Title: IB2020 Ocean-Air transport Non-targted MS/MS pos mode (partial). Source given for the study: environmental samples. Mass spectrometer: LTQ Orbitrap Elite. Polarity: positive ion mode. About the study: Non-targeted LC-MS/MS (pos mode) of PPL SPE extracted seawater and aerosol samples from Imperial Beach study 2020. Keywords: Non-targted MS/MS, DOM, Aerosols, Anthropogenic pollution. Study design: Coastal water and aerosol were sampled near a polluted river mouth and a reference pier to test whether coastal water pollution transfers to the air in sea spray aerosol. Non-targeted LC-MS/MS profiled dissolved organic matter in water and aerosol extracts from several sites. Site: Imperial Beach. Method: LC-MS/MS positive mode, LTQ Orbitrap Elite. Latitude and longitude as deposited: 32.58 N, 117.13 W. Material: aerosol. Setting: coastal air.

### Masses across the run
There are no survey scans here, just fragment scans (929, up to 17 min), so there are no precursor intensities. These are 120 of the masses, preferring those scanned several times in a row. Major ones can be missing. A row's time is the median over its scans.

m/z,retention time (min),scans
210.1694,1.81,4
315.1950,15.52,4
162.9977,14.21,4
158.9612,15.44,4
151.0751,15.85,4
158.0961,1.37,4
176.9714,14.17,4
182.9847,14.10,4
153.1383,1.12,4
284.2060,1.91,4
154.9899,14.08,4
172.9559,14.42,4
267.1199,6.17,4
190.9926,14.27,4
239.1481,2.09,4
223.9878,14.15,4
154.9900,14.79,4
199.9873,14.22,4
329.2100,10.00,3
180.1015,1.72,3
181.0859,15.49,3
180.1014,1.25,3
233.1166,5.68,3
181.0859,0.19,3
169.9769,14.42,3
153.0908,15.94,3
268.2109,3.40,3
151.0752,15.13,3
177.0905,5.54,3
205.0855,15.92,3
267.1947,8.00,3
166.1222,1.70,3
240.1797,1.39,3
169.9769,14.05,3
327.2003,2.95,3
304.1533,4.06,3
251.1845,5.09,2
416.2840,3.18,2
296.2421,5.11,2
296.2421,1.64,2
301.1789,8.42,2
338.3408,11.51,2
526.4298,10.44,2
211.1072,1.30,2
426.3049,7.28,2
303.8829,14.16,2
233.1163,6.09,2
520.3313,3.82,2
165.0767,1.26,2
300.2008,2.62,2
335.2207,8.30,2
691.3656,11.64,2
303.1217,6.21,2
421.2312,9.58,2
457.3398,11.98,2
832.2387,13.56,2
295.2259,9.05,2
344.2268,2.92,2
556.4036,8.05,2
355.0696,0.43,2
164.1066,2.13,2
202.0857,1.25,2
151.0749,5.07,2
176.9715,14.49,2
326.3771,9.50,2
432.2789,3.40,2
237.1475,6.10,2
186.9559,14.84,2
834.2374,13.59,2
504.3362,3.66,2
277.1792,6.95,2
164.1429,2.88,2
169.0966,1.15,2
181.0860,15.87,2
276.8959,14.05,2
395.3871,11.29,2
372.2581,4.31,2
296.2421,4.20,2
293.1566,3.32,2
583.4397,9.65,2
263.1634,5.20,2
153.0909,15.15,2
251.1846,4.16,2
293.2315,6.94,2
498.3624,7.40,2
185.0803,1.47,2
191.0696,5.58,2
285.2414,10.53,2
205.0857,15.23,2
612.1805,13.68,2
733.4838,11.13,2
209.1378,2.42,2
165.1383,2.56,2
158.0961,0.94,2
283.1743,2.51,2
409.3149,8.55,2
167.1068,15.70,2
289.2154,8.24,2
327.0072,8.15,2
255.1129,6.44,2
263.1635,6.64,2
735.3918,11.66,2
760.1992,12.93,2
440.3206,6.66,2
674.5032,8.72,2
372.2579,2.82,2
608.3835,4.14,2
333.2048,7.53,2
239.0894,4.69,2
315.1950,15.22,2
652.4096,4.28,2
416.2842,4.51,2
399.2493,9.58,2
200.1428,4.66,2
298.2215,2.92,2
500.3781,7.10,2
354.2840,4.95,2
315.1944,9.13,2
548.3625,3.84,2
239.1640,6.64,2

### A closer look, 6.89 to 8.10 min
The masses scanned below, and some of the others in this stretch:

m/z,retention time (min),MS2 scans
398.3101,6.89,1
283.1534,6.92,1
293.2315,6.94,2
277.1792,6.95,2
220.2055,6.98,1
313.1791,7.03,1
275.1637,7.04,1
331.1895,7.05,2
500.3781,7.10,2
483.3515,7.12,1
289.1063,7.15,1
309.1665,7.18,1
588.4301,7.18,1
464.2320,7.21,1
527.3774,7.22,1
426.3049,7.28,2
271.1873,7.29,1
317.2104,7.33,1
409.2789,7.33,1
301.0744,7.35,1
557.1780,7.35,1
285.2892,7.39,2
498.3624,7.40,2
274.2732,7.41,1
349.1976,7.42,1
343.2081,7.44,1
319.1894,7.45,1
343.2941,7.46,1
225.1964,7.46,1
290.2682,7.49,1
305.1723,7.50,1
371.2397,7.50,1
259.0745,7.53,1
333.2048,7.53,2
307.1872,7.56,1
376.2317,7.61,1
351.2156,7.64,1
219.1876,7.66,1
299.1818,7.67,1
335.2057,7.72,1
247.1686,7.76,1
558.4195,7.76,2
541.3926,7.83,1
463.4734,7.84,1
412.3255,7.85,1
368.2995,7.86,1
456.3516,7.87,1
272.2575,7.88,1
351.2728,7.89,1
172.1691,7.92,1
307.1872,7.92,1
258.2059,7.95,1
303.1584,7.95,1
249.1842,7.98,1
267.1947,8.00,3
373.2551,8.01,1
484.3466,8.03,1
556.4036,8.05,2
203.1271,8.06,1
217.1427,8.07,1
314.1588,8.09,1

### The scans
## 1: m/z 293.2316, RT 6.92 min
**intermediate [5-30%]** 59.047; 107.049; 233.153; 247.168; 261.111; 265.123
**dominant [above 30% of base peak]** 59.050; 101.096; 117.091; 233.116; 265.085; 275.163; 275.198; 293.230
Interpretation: Tentative composition C15H33O5+.

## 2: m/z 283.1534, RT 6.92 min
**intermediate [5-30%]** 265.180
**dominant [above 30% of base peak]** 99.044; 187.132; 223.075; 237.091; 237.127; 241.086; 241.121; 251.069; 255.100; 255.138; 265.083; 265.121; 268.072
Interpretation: Reads as calcium adduct ion (CaC10H26N3O2Na+).

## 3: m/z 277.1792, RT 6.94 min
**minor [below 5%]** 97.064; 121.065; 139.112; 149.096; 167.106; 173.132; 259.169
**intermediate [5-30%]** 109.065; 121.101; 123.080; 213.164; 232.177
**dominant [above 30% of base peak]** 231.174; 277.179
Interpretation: Tentatively 13-Keto-8(14)-Podocarpen-18-oic acid, CC1(C(=O)O)CCCC2(C)C3CCC(=O)C=C3CCC12 (C17H24O3, [M+H]+).
Peak assignments: 277.179: C17H25O3+ (precursor); 259.169: C17H23O2+ (loss of H2O); 231.174: C16H23O+ (loss of CH2O2); 213.164: C16H21+ (loss of CH2O2 + H2O); 173.132: C13H17+; 167.106: C10H15O2+; 149.096: C10H13O+; 139.112: C9H15O+; 123.080: C8H11O+; 121.101: C9H13+; 121.065: C8H9O+; 109.065: C7H9O+; 97.064: C6H9O+
Candidates for C17H24O3 [M+H]+, with the chance of each: 13-Keto-8(14)-Podocarpen-18-oic acid, CC1(C(=O)O)CCCC2(C)C3CCC(=O)C=C3CCC12 (60%); CC1(C(=O)O)CCC2C(CCC3=CC(=O)CCC32C)C1 (4%); CC(C)=C1CC(C)(C(=O)O)C23CCCC12CC(=O)CC3 (3%); something else (33%)

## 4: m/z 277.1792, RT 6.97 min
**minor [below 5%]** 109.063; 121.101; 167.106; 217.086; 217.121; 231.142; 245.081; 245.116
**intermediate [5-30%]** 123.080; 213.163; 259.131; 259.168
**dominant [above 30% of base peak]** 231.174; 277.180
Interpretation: Ion formula C17H25O3+; adduct and structure open.
Peak assignments: 277.180: C17H25O3+ (precursor); 259.168: C17H23O2+ (loss of H2O); 231.174: C16H23O+ (loss of CH2O2); 217.121: C14H17O2+ (loss of C3H8O); 213.163: C16H21+ (loss of CH2O2 + H2O); 167.106: C10H15O2+; 123.080: C8H11O+; 121.101: C9H13+

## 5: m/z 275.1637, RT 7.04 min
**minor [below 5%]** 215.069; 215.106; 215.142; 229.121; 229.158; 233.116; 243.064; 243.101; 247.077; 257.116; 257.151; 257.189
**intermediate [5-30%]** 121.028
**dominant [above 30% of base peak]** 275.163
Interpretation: Ion C17H23O3+, likely [M+H]+ of C17H22O3; structure open.
Peak assignments: 275.163: C17H23O3+ (precursor); 233.116: C14H17O3+ (loss of C3H6); 229.158: C16H21O+ (loss of CH2O2); 229.121: C15H17O2+ (loss of C2H6O); 215.142: C15H19O+ (loss of C2H4O2); 215.106: C14H15O2+ (loss of C3H8O); 121.028: C7H5O2+
Candidates for C17H22O3 [M+H]+, with the chance of each: Podocarpic acid, CC1(C(=O)O)CCCC2(C)c3cc(O)ccc3CCC12 (40%); 13-Hydroxy-8,11,13-podocarpatrien-18-oic acid, CC1(C(=O)O)CCCC2(C)c3ccc(O)cc3CCC12 (9%); something else (51%)

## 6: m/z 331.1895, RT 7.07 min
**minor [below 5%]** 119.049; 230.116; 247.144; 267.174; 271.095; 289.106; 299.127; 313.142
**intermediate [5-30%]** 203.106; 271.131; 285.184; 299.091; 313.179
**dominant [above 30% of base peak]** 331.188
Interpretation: Ion formula C20H27O4+; adduct and structure open.
Peak assignments: 331.188: C20H27O4+ (precursor); 313.179: C20H25O3+ (loss of H2O); 285.184: C19H25O2+ (loss of CH2O2); 267.174: C19H23O+ (loss of CH2O2 + H2O); 203.106: C13H15O2+; 119.049: C8H7O+
Candidates for C20H26O4 [M+H]+, with the chance of each: Carnosol, CC(C)c1cc2c(c(O)c1O)C13CCCC(C)(C)C1CC2OC3=O (10%); something else (90%)

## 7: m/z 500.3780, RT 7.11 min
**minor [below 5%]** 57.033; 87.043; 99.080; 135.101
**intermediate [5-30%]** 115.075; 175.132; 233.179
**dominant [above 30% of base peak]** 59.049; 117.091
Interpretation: [M+NH4]+ of C24H50O9, probably PPG (8), CC(O)COC(C)COC(C)COC(C)COC(C)COC(C)COC(C)COC(C)CO. Class: Organooxygen compounds.
Peak assignments: 175.132: C9H19O3+; 117.091: C6H13O2+; 115.075: C6H11O2+; 99.080: C6H11O+; 59.049: C3H7O+
Candidates for C24H50O9 [M+NH4]+, with the chance of each: PPG (8), CC(O)COC(C)COC(C)COC(C)COC(C)COC(C)COC(C)COC(C)CO (72%); CC(O)COC(C)COC(C)COC(C)COCC(C)OCC(C)OCC(C)OCC(C)O (6%); something else (22%)

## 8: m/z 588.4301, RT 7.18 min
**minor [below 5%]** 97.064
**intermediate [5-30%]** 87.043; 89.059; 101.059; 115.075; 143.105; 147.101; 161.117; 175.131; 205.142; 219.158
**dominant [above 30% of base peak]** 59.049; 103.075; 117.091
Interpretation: Ion C28H62NO11+, likely [M+NH4]+ of C28H58O11; structure open. Class: Organooxygen compounds.
Peak assignments: 219.158: C11H23O4+; 205.142: C10H21O4+; 175.131: C9H19O3+; 161.117: C8H17O3+; 147.101: C7H15O3+; 143.105: C8H15O2+; 117.091: C6H13O2+; 115.075: C6H11O2+; 103.075: C5H11O2+; 101.059: C5H9O2+; 89.059: C4H9O2+; 87.043: C4H7O2+; 59.049: C3H7O+
Candidates for C28H58O11 [M+NH4]+, with the chance of each: CC(CO)OCC(C)OCC(C)OCC(C)OCC(C)OCC(C)OCC(C)OCC(C)OCCOCCO (in silico) (15%); CC(O)COC(C)COC(C)COC(C)COC(C)COC(C)COC(C)COC(C)COCCOCCO (in silico) (4%); COCC(O)COC(C)COC(C)COC(C)COC(C)COC(C)COC(C)COC(C)COC(C)CO (4%); something else (77%)

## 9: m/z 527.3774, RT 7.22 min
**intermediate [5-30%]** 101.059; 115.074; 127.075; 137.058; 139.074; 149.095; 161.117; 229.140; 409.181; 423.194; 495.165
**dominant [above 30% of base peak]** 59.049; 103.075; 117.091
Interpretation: Ion C26H55O10+, likely [M+H]+ of C26H54O10; structure open. Class: Organooxygen compounds.
Peak assignments: 161.117: C8H17O3+; 149.095: C10H13O+; 139.074: C8H11O2+; 137.058: C8H9O2+; 127.075: C7H11O2+; 117.091: C6H13O2+; 115.074: C6H11O2+; 103.075: C5H11O2+; 101.059: C5H9O2+; 59.049: C3H7O+

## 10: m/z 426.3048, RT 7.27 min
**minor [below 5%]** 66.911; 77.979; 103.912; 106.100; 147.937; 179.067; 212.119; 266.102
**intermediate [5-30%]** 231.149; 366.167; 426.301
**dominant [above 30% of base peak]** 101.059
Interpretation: Ion C20H44NO8+, likely [M+NH4]+ of C20H40O8; structure open. A better scan would help confirm this.
Peak assignments: 426.301: C20H44NO8+ (precursor); 101.059: C5H9O2+
Candidates for C20H40O8 [M+NH4]+, with the chance of each: CC(=O)OCC(C)OCC(C)OCC(C)OCC(C)OCC(C)OCC(C)O (in silico) (10%); CC(=O)OC(C)COC(C)COC(C)COC(C)COC(C)COC(C)CO (in silico) (3%); something else (87%)

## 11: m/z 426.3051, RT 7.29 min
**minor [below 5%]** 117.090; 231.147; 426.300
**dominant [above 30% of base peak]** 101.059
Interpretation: Ion C20H44NO8+, likely [M+NH4]+ of C20H40O8; structure open. A better scan would help confirm this.
Peak assignments: 426.300: C20H44NO8+ (precursor); 101.059: C5H9O2+
Candidates for C20H40O8 [M+NH4]+, with the chance of each: CC(=O)OCC(C)OCC(C)OCC(C)OCC(C)OCC(C)OCC(C)O (in silico) (10%); CC(=O)OC(C)COC(C)COC(C)COC(C)COC(C)COC(C)CO (in silico) (3%); something else (87%)

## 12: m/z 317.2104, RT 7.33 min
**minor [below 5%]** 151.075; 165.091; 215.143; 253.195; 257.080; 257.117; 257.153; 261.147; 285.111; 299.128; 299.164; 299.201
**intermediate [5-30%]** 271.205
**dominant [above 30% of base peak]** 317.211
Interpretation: Ion C20H29O3+, likely [M+H]+ of C20H28O3; structure open. Class: Prenol lipids.
Peak assignments: 317.211: C20H29O3+ (precursor); 271.205: C19H27O+ (loss of CH2O2); 261.147: C16H21O3+ (loss of C4H8); 257.153: C17H21O2+ (loss of C3H8O); 253.195: C19H25+ (loss of CH2O2 + H2O); 215.143: C15H19O+; 165.091: C10H13O2+; 151.075: C9H11O2+
Candidates for C20H28O3 [M+H]+, with the chance of each: 7-oxo-13-epi-pimara-8,15-dien-18-oic acid, C=CC1(C)CCC2=C(C1)C(=O)CC1C(C)(C(=O)O)CCCC21C (6%); C=CC1(C)CCC2=C(CCC3C(C)(C(=O)O)CCCC23C)C1=O (6%); C=CC1(C)CC2CCC3C(C)(C(=O)O)CCCC3(C)C2=CC1=O (3%); something else (85%)

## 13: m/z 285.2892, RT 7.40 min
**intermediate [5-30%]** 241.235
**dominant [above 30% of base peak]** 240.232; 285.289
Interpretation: [M+H]+ of C17H36N2O; a weak lead is N-[3-(Dimethylamino)propyl]dodecanamide, CCCCCCCCCCCC(=O)NCCCN(C)C or something close to it.
Peak assignments: 285.289: C17H37N2O+ (precursor); 240.232: C15H30NO+ (loss of C2H7N)
Candidates for C17H36N2O [M+H]+, with the chance of each: N-[3-(Dimethylamino)propyl]dodecanamide, CCCCCCCCCCCC(=O)NCCCN(C)C (42%); N-[2-(dimethylamino)ethyl]tridecanamide, CCCCCCCCCCCCC(=O)NCCN(C)C (8%); N-[3-(ethylamino)propyl]dodecanamide, CCCCCCCCCCCC(=O)NCCCNCC (4%); something else (46%)

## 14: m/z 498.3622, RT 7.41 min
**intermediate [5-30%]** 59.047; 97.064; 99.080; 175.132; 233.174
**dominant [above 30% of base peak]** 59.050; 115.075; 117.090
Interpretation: Ion C24H52NO9+, likely [M+NH4]+ of C24H48O9; structure open.
Peak assignments: 233.174: C12H25O4+; 175.132: C9H19O3+; 117.090: C6H13O2+; 115.075: C6H11O2+; 99.080: C6H11O+; 97.064: C6H9O+; 59.050: C3H7O+

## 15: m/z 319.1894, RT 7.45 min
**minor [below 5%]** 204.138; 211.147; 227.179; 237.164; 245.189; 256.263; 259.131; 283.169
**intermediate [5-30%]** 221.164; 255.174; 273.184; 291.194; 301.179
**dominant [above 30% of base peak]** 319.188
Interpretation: Ion C19H27O4+, likely [M+H]+ of C19H26O4; structure open.
Peak assignments: 319.188: C19H27O4+ (precursor); 301.179: C19H25O3+ (loss of H2O); 291.194: C18H27O3+ (loss of CO); 283.169: C19H23O2+ (loss of 2 H2O); 273.184: C18H25O2+ (loss of CH2O2); 259.131: C16H19O3+ (loss of C3H8O); 255.174: C18H23O+ (loss of CH2O2 + H2O); 245.189: C17H25O+ (loss of C2H2O3); 237.164: C18H21+; 227.179: C17H23+ (loss of C2H4O4); 211.147: C16H19+

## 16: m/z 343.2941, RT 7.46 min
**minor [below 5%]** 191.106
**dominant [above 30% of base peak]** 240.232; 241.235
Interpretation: Ion formula C19H39N2O3+; adduct and structure open. Class: Carboxylic acids and derivatives.
Peak assignments: 240.232: C15H30NO+

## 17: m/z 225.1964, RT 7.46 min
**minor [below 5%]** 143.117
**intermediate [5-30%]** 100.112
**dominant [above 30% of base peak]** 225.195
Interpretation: C13H24N2O, seen as [M+H]+; assigned to Dicyclohexylurea, O=C(NC1CCCCC1)NC1CCCCC1. Class: Organic carbonic acids and derivatives.
Peak assignments: 225.195: C13H25N2O+ (precursor); 143.117: C7H15N2O+ (piece *NC(=O)NC1CCCCC1); 100.112: C6H14N+ (piece *NC1CCCCC1)
Candidates for C13H24N2O [M+H]+, with the chance of each: Dicyclohexylurea, O=C(NC1CCCCC1)NC1CCCCC1 (94%); something else (6%)

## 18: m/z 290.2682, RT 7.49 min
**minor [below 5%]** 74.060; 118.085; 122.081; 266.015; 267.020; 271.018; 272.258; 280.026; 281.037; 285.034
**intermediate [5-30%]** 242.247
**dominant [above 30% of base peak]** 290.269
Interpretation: Ion C16H36NO3+, likely [M+H]+ of C16H35NO3; structure open.
Peak assignments: 290.269: C16H36NO3+ (precursor); 272.258: C16H34NO2+ (loss of H2O); 242.247: C15H32NO+ (loss of CH4O2); 122.081: C4H12NO3+; 118.085: C5H12NO2+; 74.060: C3H8NO+

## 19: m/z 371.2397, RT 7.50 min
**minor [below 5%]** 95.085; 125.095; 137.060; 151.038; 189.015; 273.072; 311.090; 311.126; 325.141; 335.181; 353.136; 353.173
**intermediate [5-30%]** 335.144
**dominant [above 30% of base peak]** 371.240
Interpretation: Tentative composition C18H36NaO6+. Another ion of the same compound would help confirm this.

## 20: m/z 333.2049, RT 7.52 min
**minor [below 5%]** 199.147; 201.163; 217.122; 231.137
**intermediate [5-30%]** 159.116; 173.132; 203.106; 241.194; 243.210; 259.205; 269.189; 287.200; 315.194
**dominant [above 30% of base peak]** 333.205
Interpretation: Ion C20H29O4+, likely [M+H]+ of C20H28O4; structure open.
Peak assignments: 333.205: C20H29O4+ (precursor); 315.194: C20H27O3+ (loss of H2O); 287.200: C19H27O2+ (loss of CH2O2); 269.189: C19H25O+ (loss of CH2O2 + H2O); 259.205: C18H27O+ (loss of C2H2O3); 243.210: C18H27+ (loss of C2H2O4); 241.194: C18H25+ (loss of C2H4O4); 231.137: C15H19O2+; 217.122: C14H17O2+; 203.106: C13H15O2+; 201.163: C15H21+; 199.147: C15H19+; 173.132: C13H17+; 159.116: C12H15+

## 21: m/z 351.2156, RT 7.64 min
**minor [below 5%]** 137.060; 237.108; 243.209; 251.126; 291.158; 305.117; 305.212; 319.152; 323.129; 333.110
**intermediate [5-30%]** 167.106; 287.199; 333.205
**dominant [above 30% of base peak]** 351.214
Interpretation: Ion formula C20H31O5+; adduct and structure open.
Peak assignments: 351.214: C20H31O5+ (precursor); 333.205: C20H29O4+ (loss of H2O); 291.158: C17H23O4+ (loss of C3H8O); 287.199: C19H27O2+ (loss of CH2O2 + H2O); 167.106: C10H15O2+; 137.060: C8H9O2+

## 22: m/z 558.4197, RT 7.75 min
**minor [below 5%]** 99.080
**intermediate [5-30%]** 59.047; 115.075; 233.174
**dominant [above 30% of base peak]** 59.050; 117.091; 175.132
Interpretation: [M+NH4]+ of C27H56O10, probably PPG (9), CC(O)COC(C)COC(C)COC(C)COC(C)COC(C)COC(C)COC(C)COC(C)CO.
Peak assignments: 233.174: C12H25O4+; 175.132: C9H19O3+; 117.091: C6H13O2+; 115.075: C6H11O2+; 99.080: C6H11O+; 59.050: C3H7O+
Candidates for C27H56O10 [M+NH4]+, with the chance of each: PPG (9), CC(O)COC(C)COC(C)COC(C)COC(C)COC(C)COC(C)COC(C)COC(C)CO (70%); something else (30%)

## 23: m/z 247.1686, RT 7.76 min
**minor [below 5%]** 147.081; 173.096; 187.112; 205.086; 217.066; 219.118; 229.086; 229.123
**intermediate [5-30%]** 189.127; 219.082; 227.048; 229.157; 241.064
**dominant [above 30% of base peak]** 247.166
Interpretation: Ion formula C16H23O2+; adduct and structure open. A better scan would help confirm this.

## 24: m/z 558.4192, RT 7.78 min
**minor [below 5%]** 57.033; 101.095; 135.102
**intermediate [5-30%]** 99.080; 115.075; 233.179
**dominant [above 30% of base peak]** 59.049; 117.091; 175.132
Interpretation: C27H56O10, seen as [M+NH4]+; assigned to PPG (9), CC(O)COC(C)COC(C)COC(C)COC(C)COC(C)COC(C)COC(C)COC(C)CO. Class: Organooxygen compounds.
Peak assignments: 175.132: C9H19O3+; 117.091: C6H13O2+; 115.075: C6H11O2+; 99.080: C6H11O+; 59.049: C3H7O+; 57.033: C3H5O+
Candidates for C27H56O10 [M+NH4]+, with the chance of each: PPG (9), CC(O)COC(C)COC(C)COC(C)COC(C)COC(C)COC(C)COC(C)COC(C)CO (95%); something else (5%)

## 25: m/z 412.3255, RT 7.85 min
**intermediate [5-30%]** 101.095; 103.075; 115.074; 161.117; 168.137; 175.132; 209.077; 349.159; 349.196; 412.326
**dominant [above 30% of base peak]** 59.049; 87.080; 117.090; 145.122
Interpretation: Ion C20H46NO7+, likely [M+NH4]+ of C20H42O7; structure open. Class: Organooxygen compounds.
Peak assignments: 412.326: C20H46NO7+ (precursor); 175.132: C9H19O3+; 168.137: C10H18NO+; 161.117: C8H17O3+; 145.122: C8H17O2+; 117.090: C6H13O2+; 115.074: C6H11O2+; 103.075: C5H11O2+; 101.095: C6H13O+; 87.080: C5H11O+; 59.049: C3H7O+
Candidates for C20H42O7 [M+NH4]+, with the chance of each: CCOCC(C)OCC(C)OCC(C)OCC(C)OCC(C)OCC(C)O (41%); CCOC(C)COC(C)COC(C)COC(C)COC(C)COC(C)CO (25%); something else (34%)

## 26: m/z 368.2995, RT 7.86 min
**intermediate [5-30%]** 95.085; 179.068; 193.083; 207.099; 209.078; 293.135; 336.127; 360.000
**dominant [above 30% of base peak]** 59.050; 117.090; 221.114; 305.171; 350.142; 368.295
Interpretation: Tentative composition C18H42NO6+. Another ion of the same compound would help confirm this.

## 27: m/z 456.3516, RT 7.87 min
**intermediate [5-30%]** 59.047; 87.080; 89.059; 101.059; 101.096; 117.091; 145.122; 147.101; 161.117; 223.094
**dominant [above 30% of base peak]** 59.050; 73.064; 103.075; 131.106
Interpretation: Tentative composition C22H50NO8+.
Peak assignments: 161.117: C8H17O3+; 147.101: C7H15O3+; 145.122: C8H17O2+; 131.106: C7H15O2+; 117.091: C6H13O2+; 103.075: C5H11O2+; 101.096: C6H13O+; 101.059: C5H9O2+; 89.059: C4H9O2+; 87.080: C5H11O+; 73.064: C4H9O+; 59.050: C3H7O+

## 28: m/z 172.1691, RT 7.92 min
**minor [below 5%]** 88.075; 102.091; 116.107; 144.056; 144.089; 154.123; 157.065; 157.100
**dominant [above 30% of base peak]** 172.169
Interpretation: Ion C10H22NO+, likely [M+H]+ of C10H21NO; structure open.
Peak assignments: 172.169: C10H22NO+ (precursor); 116.107: C6H14NO+ (loss of C4H8); 102.091: C5H12NO+ (loss of C5H10); 88.075: C4H10NO+ (loss of C6H12)
Candidates for C10H21NO [M+H]+, with the chance of each: Decanamide, CCCCCCCCCC(N)=O (13%); something else (87%)

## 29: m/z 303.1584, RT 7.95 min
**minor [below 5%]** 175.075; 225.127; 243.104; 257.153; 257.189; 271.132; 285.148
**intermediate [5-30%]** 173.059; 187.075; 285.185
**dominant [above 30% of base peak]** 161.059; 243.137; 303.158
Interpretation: Ion C18H23O4+, likely [M+H]+ of C18H22O4; structure open.
Peak assignments: 303.158: C18H23O4+ (precursor); 285.148: C18H21O3+ (loss of H2O); 243.137: C16H19O2+ (loss of C2H4O2); 187.075: C12H11O2+; 173.059: C11H9O2+; 161.059: C10H9O2+
Candidates for C18H22O4 [M+H]+, with the chance of each: COC(=O)C1(C)CCCC2(C)c3ccc(O)cc3C(=O)CC12 (10%); COC(=O)C1(C)CCCC2(C)c3cc(O)c(O)cc3C=CC12 (8%); COC(=O)C1(C)CCCC2(C)c3cc(O)ccc3C(=O)CC12 (in silico) (3%); something else (79%)

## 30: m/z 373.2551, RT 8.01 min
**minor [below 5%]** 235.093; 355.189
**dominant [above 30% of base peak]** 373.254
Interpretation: Tentative composition C18H38NaO6+. Another ion of the same compound would help confirm this.

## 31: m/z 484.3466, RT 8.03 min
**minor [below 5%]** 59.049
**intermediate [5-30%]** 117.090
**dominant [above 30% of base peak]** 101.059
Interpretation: Ion C23H50NO9+, likely [M+NH4]+ of C23H46O9; structure open.
Peak assignments: 117.090: C6H13O2+; 101.059: C5H9O2+
Candidates for C23H46O9 [M+NH4]+, with the chance of each: CC(=O)OC(C)COC(C)COC(C)COC(C)COC(C)COC(C)COC(C)CO (in silico) (10%); CC(=O)OCC(C)OCC(C)OCC(C)OCC(C)OCC(C)OCC(C)OCC(C)O (in silico) (9%); something else (81%)

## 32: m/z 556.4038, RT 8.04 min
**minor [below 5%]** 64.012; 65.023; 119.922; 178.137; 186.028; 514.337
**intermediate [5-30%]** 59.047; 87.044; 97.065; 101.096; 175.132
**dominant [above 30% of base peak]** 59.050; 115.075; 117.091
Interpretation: Ion C27H58NO10+, likely [M+NH4]+ of C27H54O10; structure open. Class: Organooxygen compounds.
Peak assignments: 175.132: C9H19O3+; 117.091: C6H13O2+; 115.075: C6H11O2+; 101.096: C6H13O+; 97.065: C6H9O+; 87.044: C4H7O2+; 65.023: CH5O3+; 59.050: C3H7O+

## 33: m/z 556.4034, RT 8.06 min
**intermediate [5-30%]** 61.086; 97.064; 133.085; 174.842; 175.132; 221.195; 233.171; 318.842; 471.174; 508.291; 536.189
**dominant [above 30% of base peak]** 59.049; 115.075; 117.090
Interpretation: Ion C27H58NO10+, likely [M+NH4]+ of C27H54O10; structure open. Class: Organooxygen compounds.
Peak assignments: 175.132: C9H19O3+; 133.085: C6H13O3+; 117.090: C6H13O2+; 115.075: C6H11O2+; 97.064: C6H9O+; 59.049: C3H7O+
Candidates for C27H54O10 [M+NH4]+, with the chance of each: CC(O)COC(C)COC(C)COC(C)COC(C)COC(C)COC(C)COC(C)COCC1CO1 (in silico) (11%); CC(CO)OCC(C)OCC(C)OCC(C)OCC(C)OCC(C)OCC(C)OCC(C)OCC1CO1 (in silico) (3%); something else (86%)

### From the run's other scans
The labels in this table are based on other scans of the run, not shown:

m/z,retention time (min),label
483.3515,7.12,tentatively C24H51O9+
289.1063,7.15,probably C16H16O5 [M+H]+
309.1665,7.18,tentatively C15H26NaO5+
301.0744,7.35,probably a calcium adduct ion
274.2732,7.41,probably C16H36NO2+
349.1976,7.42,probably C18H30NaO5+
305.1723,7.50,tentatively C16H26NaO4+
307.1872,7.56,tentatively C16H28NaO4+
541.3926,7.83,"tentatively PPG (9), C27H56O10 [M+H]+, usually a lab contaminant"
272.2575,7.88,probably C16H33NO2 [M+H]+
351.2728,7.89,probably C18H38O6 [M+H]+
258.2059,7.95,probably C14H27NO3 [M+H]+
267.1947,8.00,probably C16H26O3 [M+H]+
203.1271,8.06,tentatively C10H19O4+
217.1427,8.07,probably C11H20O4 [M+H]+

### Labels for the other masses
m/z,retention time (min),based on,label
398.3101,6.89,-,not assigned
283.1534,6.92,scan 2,probably a calcium adduct ion
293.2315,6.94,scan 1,tentatively C15H33O5+
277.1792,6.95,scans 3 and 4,"tentatively 13-Keto-8(14)-Podocarpen-18-oic acid, C17H24O3 [M+H]+"
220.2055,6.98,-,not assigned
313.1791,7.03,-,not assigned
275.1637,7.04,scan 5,probably C17H22O3 [M+H]+
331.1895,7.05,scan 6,C20H27O4+
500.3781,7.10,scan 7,"likely PPG (8), C24H50O9 [M+NH4]+, usually a lab contaminant"
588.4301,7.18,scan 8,probably C28H58O11 [M+NH4]+
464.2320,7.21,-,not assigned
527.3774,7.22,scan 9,probably C26H54O10 [M+H]+
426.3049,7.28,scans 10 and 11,probably C20H40O8 [M+NH4]+
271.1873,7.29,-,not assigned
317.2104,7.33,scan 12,probably C20H28O3 [M+H]+
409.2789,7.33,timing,probably [M+H]+ of the molecule that gives 426.3049 (C20H40O8)
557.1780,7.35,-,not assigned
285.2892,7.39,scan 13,"tentatively N-[3-(Dimethylamino)propyl]dodecanamide or an isomer, C17H36N2O [M+H]+, usually a lab contaminant"
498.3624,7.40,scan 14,probably C24H48O9 [M+NH4]+
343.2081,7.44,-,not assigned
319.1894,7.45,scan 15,probably C19H26O4 [M+H]+
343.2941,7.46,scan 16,C19H39N2O3+
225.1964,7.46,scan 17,"Dicyclohexylurea, C13H24N2O [M+H]+, usually a lab contaminant"
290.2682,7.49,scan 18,probably C16H35NO3 [M+H]+
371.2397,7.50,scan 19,tentatively C18H36NaO6+
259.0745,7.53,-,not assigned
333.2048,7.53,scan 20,probably C20H28O4 [M+H]+
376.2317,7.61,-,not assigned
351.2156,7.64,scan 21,C20H31O5+
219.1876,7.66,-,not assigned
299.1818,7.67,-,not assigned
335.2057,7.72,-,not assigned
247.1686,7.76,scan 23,probably C16H23O2+
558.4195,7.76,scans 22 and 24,"likely PPG (9), C27H56O10 [M+NH4]+, usually a lab contaminant"
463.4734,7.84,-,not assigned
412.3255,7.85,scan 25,probably C20H42O7 [M+NH4]+
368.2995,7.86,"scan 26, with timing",probably [M+NH4]+ of the molecule that gives 351.2728 (C18H38O6)
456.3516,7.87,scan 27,tentatively C22H50NO8+
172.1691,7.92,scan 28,probably C10H21NO [M+H]+
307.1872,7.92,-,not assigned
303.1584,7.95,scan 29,probably C18H22O4 [M+H]+
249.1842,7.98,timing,probably [M+H-H2O]+ of the molecule that gives 267.1947 (C16H26O3)
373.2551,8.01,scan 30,tentatively C18H38NaO6+
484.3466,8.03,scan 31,probably C23H46O9 [M+NH4]+
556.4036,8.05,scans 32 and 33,probably C27H54O10 [M+NH4]+
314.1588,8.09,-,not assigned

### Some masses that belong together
- At 7.28 min, 2 masses probably come from one molecule, C20H40O8: 426.3049 [M+NH4]+ and 409.2789 [M+H]+.
- At 7.89 min, 2 masses probably come from one molecule, C18H38O6: 351.2728 [M+H]+ and 368.2995 [M+NH4]+.
- At 8.00 min, 2 masses probably come from one molecule, C16H26O3: 267.1947 [M+H]+ and 249.1842 [M+H-H2O]+.